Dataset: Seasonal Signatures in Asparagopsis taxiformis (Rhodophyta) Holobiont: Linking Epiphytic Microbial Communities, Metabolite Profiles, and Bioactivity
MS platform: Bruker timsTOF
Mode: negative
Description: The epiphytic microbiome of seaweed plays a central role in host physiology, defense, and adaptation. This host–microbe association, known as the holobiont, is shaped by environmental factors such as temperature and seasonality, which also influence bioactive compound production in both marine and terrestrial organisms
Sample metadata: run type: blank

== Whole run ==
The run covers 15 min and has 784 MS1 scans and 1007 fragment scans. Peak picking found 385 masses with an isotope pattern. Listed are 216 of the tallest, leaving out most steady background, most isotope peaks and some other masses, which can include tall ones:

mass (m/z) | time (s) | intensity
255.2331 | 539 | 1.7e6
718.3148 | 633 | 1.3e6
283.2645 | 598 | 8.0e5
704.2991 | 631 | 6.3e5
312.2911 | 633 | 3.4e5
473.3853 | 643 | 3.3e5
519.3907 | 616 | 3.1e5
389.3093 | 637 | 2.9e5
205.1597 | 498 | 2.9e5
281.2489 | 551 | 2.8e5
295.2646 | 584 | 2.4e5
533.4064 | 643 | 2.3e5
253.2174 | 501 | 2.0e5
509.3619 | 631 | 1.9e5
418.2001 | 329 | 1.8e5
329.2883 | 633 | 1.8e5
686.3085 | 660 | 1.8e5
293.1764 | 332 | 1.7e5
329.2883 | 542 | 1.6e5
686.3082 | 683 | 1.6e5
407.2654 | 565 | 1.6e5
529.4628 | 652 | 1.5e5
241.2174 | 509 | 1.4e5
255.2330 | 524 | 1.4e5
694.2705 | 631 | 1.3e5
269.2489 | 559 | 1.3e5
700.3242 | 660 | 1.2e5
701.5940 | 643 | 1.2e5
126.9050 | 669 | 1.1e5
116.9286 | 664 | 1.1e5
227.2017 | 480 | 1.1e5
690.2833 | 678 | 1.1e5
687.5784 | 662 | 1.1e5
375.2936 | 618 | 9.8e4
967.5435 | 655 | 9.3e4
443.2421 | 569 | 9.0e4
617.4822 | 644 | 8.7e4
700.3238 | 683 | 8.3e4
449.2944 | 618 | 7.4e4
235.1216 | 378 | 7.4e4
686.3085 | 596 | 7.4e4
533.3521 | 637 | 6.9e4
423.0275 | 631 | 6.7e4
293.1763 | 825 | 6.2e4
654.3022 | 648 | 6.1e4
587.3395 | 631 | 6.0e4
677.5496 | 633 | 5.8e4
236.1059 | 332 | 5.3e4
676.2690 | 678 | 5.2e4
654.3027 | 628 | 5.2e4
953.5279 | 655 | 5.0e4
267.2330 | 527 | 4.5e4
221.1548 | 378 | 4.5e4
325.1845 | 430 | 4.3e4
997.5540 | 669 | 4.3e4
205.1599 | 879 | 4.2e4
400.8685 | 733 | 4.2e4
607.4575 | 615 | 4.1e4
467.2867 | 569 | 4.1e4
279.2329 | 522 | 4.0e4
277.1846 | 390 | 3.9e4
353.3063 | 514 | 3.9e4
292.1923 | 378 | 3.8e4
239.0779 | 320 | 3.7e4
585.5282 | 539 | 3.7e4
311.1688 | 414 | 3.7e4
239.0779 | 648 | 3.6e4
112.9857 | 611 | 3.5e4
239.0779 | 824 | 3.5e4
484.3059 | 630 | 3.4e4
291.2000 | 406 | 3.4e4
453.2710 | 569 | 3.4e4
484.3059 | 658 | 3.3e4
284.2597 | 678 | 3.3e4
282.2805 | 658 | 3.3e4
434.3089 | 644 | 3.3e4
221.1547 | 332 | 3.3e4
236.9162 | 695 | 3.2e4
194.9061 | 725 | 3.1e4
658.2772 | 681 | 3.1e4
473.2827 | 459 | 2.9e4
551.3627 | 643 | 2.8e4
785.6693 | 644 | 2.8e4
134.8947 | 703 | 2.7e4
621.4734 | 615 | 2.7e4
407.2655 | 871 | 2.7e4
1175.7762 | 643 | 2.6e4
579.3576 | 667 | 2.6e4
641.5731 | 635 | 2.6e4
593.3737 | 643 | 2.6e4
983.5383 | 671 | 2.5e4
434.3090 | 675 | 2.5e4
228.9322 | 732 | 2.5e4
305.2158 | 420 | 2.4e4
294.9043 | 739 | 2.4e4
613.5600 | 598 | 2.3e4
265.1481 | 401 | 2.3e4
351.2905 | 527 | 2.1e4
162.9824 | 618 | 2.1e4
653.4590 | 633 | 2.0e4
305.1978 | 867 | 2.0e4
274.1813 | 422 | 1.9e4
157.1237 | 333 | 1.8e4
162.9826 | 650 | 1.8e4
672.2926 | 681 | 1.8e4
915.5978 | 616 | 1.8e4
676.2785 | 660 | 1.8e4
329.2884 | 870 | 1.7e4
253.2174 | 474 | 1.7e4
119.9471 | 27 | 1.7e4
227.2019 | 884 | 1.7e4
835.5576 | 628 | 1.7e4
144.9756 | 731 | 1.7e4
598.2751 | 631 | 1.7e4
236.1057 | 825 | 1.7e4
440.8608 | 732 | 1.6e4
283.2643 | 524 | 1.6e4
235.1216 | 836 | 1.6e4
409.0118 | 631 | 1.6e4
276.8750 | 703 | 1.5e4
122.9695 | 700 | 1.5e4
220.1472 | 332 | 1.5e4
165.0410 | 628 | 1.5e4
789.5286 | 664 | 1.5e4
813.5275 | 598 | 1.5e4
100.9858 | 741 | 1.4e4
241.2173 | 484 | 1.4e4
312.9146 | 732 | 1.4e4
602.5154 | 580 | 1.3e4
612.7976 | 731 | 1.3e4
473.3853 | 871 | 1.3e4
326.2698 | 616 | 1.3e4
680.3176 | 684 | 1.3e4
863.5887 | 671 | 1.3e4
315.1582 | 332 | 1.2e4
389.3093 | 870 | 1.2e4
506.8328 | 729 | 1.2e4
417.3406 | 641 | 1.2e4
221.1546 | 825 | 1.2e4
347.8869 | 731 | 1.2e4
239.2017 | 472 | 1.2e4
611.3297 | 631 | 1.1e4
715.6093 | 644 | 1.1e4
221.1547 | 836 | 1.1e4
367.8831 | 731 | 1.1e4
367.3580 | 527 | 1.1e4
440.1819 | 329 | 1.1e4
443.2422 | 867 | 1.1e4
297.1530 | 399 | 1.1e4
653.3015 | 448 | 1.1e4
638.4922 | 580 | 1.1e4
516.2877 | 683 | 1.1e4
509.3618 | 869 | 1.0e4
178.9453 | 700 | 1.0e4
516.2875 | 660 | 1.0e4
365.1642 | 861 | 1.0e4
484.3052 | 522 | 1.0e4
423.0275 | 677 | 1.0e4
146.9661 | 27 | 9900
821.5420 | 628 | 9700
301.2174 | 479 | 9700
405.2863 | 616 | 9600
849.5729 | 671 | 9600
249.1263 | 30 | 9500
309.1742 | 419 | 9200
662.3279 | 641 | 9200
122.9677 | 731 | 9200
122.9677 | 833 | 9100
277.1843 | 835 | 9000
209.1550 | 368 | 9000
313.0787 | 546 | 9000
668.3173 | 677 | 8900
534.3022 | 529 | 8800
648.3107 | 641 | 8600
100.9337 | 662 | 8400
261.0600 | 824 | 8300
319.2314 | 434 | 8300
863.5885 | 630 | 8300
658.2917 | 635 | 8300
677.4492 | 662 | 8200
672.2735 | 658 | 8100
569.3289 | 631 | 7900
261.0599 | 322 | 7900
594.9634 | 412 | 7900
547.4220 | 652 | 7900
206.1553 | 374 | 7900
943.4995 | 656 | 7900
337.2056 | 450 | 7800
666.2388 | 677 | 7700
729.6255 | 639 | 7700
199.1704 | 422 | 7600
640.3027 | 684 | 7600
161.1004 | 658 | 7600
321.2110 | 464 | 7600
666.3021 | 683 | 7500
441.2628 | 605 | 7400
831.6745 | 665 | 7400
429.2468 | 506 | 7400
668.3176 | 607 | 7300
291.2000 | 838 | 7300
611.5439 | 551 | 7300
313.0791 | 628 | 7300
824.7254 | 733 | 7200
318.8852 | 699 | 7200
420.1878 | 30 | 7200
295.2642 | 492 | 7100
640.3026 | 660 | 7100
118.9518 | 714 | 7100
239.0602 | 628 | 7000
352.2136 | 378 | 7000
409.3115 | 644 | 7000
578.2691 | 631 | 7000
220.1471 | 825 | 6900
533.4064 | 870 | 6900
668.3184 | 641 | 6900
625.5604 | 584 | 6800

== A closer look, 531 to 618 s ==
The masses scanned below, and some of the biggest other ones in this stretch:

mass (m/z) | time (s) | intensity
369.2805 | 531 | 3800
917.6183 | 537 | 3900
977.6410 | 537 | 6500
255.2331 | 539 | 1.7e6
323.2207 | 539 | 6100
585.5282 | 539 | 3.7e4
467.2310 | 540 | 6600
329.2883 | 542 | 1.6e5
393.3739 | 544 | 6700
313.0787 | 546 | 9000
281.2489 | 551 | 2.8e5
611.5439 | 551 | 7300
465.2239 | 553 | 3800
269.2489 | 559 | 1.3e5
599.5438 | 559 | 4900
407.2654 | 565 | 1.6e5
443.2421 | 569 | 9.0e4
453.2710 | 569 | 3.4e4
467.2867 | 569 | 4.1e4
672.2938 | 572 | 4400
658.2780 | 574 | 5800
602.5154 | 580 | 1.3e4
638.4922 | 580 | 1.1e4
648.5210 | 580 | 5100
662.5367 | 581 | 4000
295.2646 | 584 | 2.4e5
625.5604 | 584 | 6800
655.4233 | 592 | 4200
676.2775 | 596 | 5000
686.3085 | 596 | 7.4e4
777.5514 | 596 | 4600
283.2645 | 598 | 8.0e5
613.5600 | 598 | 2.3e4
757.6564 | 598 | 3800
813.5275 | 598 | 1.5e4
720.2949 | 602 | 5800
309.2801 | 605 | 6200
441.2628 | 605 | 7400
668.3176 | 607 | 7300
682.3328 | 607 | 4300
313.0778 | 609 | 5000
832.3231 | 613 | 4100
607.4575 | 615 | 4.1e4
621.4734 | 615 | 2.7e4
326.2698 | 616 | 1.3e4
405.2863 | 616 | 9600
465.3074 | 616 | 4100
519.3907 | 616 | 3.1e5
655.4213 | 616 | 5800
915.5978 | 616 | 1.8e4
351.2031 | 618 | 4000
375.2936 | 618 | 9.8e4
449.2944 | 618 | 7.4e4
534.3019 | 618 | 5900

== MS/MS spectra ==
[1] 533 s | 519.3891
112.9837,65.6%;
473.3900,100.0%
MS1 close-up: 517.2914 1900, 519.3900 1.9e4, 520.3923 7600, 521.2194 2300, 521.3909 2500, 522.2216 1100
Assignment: Tentative composition C28H55O8-. This scan alone may not settle the call.

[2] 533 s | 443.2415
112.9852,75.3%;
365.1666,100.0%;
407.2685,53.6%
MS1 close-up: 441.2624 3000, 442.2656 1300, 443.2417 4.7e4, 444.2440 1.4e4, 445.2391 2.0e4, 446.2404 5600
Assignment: Tentative composition C24H40ClO3S-. This ion alone may not settle the call. Much of the strong signal is not assigned to this ion.

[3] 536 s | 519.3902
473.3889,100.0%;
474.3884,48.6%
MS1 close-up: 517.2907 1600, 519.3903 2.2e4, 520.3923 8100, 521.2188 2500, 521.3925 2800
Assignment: Composition C28H55O8-; not identified further. This scan alone may not settle the call.

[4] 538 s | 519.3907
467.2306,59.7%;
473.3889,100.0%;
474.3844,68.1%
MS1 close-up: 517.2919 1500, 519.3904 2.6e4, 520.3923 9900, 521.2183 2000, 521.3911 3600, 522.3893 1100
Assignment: Tentative composition C28H55O8-. This scan alone may not settle the call. Much of the strong signal is not assigned to this ion.

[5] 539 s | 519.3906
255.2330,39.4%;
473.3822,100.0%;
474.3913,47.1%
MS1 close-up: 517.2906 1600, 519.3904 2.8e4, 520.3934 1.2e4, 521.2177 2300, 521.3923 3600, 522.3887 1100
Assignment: Composition C28H55O8-; not identified further.

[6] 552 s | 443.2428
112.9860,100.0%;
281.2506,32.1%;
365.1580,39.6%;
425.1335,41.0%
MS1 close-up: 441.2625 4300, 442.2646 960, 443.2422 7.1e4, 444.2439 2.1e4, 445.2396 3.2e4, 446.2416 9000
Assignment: Composition C26H35O6-; not identified further. This scan alone may not settle the call. Much of the strong signal is not assigned to this ion.

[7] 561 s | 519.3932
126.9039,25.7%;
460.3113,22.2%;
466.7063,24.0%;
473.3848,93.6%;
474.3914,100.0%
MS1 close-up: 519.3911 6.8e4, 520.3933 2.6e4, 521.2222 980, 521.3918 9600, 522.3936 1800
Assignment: Tentative composition C28H55O8-. This scan alone may not settle the call. (p = 0.90).
Peak assignments:
m/z 473.3848 C27H53O6- (CH2O2 lost)

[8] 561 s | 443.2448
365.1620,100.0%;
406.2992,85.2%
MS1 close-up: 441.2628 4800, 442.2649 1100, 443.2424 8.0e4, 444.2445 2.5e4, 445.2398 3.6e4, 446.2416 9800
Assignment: Tentative composition C26H35O6-. This scan alone may not settle the call. Much of the strong signal is not assigned to this ion.

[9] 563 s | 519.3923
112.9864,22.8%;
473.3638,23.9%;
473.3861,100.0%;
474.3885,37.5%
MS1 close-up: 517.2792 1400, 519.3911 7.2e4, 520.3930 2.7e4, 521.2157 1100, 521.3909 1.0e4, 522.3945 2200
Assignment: Composition C28H55O8-; not identified further. This scan alone may not settle the call. (p = 0.91).
Peak assignments:
m/z 473.3861 C27H53O6- (CH2O2 lost)

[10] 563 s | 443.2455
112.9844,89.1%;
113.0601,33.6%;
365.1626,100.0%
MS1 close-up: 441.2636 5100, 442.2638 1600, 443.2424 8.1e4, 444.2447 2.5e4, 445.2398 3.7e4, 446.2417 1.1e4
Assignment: Composition C26H35O6-; not identified further. This scan alone may not settle the call. Much of the strong signal is not assigned to this ion.

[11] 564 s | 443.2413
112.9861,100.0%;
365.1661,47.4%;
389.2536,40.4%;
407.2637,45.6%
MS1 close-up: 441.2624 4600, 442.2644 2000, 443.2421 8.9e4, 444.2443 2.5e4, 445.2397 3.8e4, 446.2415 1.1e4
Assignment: Tentative composition C20H40ClO8-. This ion alone may not settle the call. Much of the strong signal is not assigned to this ion.

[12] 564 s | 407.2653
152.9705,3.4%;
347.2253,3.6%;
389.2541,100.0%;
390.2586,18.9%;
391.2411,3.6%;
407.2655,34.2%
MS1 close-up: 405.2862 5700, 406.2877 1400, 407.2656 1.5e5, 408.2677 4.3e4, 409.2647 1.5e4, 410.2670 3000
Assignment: This mass peaks at the same time as that of scan 2, and together they fit one molecule, C24H40O3S, as [M+Cl]- there and [M-H]- here. Without that clue: Tentative composition C20H39O8-. This scan alone may not settle the call. (p = 0.79).
Peak assignments:
m/z 407.2655 precursor
m/z 389.2541 C20H37O7- (H2O lost)

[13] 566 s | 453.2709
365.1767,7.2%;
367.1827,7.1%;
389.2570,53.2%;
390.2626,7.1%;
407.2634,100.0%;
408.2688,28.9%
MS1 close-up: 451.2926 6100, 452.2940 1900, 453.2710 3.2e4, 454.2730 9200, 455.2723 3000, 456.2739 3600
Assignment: This mass peaks at the same time as that of scan 2, and together they fit one molecule, C24H40O3S, as [M+Cl]- there and [M+HCOO]- here. Without that clue: Tentative composition C21H41O10-. This ion alone may not settle the call.

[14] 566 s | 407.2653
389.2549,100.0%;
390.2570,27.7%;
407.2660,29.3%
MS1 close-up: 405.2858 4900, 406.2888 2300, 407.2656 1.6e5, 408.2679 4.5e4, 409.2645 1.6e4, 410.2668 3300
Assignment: This mass peaks at the same time as that of scan 2, and together they fit one molecule, C24H40O3S, as [M+Cl]- there and [M-H]- here. Going by this scan only: Tentative composition C20H39O8-. This scan alone may not settle the call. (p = 0.79).
Peak assignments:
m/z 407.2660 precursor
m/z 389.2549 C20H37O7- (H2O lost)

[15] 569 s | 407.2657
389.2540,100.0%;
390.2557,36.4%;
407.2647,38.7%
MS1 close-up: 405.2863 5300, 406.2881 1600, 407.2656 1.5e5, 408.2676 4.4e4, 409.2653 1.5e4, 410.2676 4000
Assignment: This mass peaks at the same time as that of scan 2, and together they fit one molecule, C24H40O3S, as [M+Cl]- there and [M-H]- here. Going by this scan only: Tentative composition C20H39O8-. This scan alone may not settle the call. (p = 0.79).
Peak assignments:
m/z 407.2647 precursor
m/z 389.2540 C20H37O7- (H2O lost)

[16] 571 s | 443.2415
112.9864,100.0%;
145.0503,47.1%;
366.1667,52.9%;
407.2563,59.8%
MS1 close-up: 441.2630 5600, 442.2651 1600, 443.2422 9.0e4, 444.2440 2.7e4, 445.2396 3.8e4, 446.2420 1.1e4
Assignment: Tentative composition C20H40ClO8-. This ion alone may not settle the call. Much of the strong signal is not assigned to this ion.

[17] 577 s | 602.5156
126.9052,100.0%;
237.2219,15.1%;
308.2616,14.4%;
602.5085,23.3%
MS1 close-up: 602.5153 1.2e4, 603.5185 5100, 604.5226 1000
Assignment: Tentative composition C38H68NO4-. Much of the strong signal is not assigned to this ion.

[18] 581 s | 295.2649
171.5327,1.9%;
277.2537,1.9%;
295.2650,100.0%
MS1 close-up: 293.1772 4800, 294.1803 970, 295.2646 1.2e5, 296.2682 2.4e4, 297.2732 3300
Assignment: Tentative composition C19H35O2-. This scan alone may not settle the call.

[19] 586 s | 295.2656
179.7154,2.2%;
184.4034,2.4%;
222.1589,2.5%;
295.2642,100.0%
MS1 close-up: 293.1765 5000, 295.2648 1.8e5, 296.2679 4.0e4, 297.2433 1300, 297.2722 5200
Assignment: Tentative composition C19H35O2-. This scan alone may not settle the call.

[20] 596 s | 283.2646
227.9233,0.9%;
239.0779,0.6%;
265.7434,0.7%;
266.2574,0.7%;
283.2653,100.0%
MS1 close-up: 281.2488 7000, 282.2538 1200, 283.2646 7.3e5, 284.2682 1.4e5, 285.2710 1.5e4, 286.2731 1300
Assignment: Composition C18H35O2-; not identified further.

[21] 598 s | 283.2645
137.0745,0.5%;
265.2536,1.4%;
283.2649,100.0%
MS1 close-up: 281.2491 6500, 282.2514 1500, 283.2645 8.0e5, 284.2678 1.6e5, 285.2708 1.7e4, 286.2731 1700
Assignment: C18H35O2-; most likely C18H36O2 as [M-H]-. No structure assigned. This scan alone may not settle the call. (p = 0.78).
Peak assignments:
m/z 283.2649 precursor
m/z 265.2536 C18H33O- (H2O lost)

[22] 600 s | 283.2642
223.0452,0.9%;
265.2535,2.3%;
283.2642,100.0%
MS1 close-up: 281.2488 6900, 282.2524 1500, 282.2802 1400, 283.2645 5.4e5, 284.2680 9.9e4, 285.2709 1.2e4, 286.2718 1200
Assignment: C18H35O2-; most likely C18H36O2 as [M-H]-. No structure assigned. This scan alone may not settle the call. (p = 0.77).
Peak assignments:
m/z 283.2642 precursor
m/z 265.2535 C18H33O- (H2O lost)

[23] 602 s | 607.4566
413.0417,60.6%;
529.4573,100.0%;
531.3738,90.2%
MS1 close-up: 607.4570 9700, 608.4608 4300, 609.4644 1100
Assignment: Tentative composition C36H63O7-. This scan alone may not settle the call. Much of the strong signal is not assigned to this ion.

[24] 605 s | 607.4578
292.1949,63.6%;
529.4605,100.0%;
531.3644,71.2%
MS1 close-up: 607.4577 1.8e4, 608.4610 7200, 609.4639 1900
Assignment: Tentative composition C36H63O7-. This scan alone may not settle the call. Much of the strong signal is not assigned to this ion.

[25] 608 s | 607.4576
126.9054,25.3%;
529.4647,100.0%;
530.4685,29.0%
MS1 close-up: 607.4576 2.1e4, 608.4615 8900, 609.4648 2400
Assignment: Tentative composition C36H63O7-. (p = 0.56).
Peak assignments:
m/z 529.4647 C35H61O3- (CH2O4 lost)

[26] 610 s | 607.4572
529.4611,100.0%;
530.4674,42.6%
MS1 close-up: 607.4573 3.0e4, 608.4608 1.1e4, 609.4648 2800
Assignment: C36H63O7-; most likely C35H62O5 as [M+HCOO]-. No structure assigned. This scan alone may not settle the call. (p = 0.83).
Peak assignments:
m/z 529.4611 C35H61O3- (CH2O4 lost)

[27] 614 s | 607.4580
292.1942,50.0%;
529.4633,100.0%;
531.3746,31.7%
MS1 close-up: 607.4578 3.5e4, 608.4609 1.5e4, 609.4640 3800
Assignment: C36H63O7-; most likely C35H62O5 as [M+HCOO]-. No structure assigned. This scan alone may not settle the call. (p = 0.83).
Peak assignments:
m/z 529.4633 C35H61O3- (CH2O4 lost)

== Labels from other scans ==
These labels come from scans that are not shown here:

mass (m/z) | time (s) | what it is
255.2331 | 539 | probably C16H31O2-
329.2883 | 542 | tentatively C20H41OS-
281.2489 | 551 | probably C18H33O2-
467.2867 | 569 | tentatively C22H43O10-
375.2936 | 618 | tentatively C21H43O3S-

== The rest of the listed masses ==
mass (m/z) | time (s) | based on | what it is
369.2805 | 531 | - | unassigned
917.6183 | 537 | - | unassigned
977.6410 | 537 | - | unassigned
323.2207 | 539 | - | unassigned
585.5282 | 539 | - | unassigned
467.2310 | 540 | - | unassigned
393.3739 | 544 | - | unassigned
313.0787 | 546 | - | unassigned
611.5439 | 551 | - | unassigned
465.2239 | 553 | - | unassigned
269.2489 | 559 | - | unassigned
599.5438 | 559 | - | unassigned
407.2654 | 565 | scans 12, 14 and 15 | tentatively C20H39O8-, which with 453.2710 and 443.2421 fits [M-H]- of C20H40O8
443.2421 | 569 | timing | probably [M+Cl]- of the molecule that gives 407.2654 (tentatively C20H40O8)
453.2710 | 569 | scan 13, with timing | probably [M+HCOO]- of the molecule that gives 407.2654 (tentatively C20H40O8)
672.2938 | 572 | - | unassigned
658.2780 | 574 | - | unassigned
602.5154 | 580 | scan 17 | tentatively C38H68NO4- (the spectrum may be mixed), which with 648.5210 and 638.4922 fits [M-H]- of C38H69NO4
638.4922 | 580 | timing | probably [M+Cl]- of the molecule that gives 602.5154 (tentatively C38H69NO4)
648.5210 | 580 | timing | probably [M+HCOO]- of the molecule that gives 602.5154 (tentatively C38H69NO4)
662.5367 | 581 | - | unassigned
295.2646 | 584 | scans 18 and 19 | tentatively C19H35O2-
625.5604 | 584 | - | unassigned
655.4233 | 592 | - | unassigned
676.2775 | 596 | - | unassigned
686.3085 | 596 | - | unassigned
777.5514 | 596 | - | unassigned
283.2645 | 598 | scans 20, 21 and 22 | probably C18H36O2 [M-H]-
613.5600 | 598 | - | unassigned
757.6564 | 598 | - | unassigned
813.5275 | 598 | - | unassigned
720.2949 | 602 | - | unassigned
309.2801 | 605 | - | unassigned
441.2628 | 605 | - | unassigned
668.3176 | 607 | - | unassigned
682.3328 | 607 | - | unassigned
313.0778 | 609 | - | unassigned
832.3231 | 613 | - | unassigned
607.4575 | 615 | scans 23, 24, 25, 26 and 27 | probably C35H62O5 [M+HCOO]-
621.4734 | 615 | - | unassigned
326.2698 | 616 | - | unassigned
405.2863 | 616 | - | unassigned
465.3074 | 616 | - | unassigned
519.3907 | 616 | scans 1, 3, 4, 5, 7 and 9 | tentatively C28H55O8-
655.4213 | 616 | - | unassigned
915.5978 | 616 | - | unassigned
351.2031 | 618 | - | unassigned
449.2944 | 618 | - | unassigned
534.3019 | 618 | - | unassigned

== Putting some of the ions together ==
- At 565 s, 3 masses probably come from one molecule, C20H40O8: 407.2654 [M-H]-, 453.2710 [M+HCOO]- and 443.2421 [M+Cl]-.
- At 580 s, 3 masses probably come from one molecule, C38H69NO4: 602.5154 [M-H]-, 648.5210 [M+HCOO]- and 638.4922 [M+Cl]-.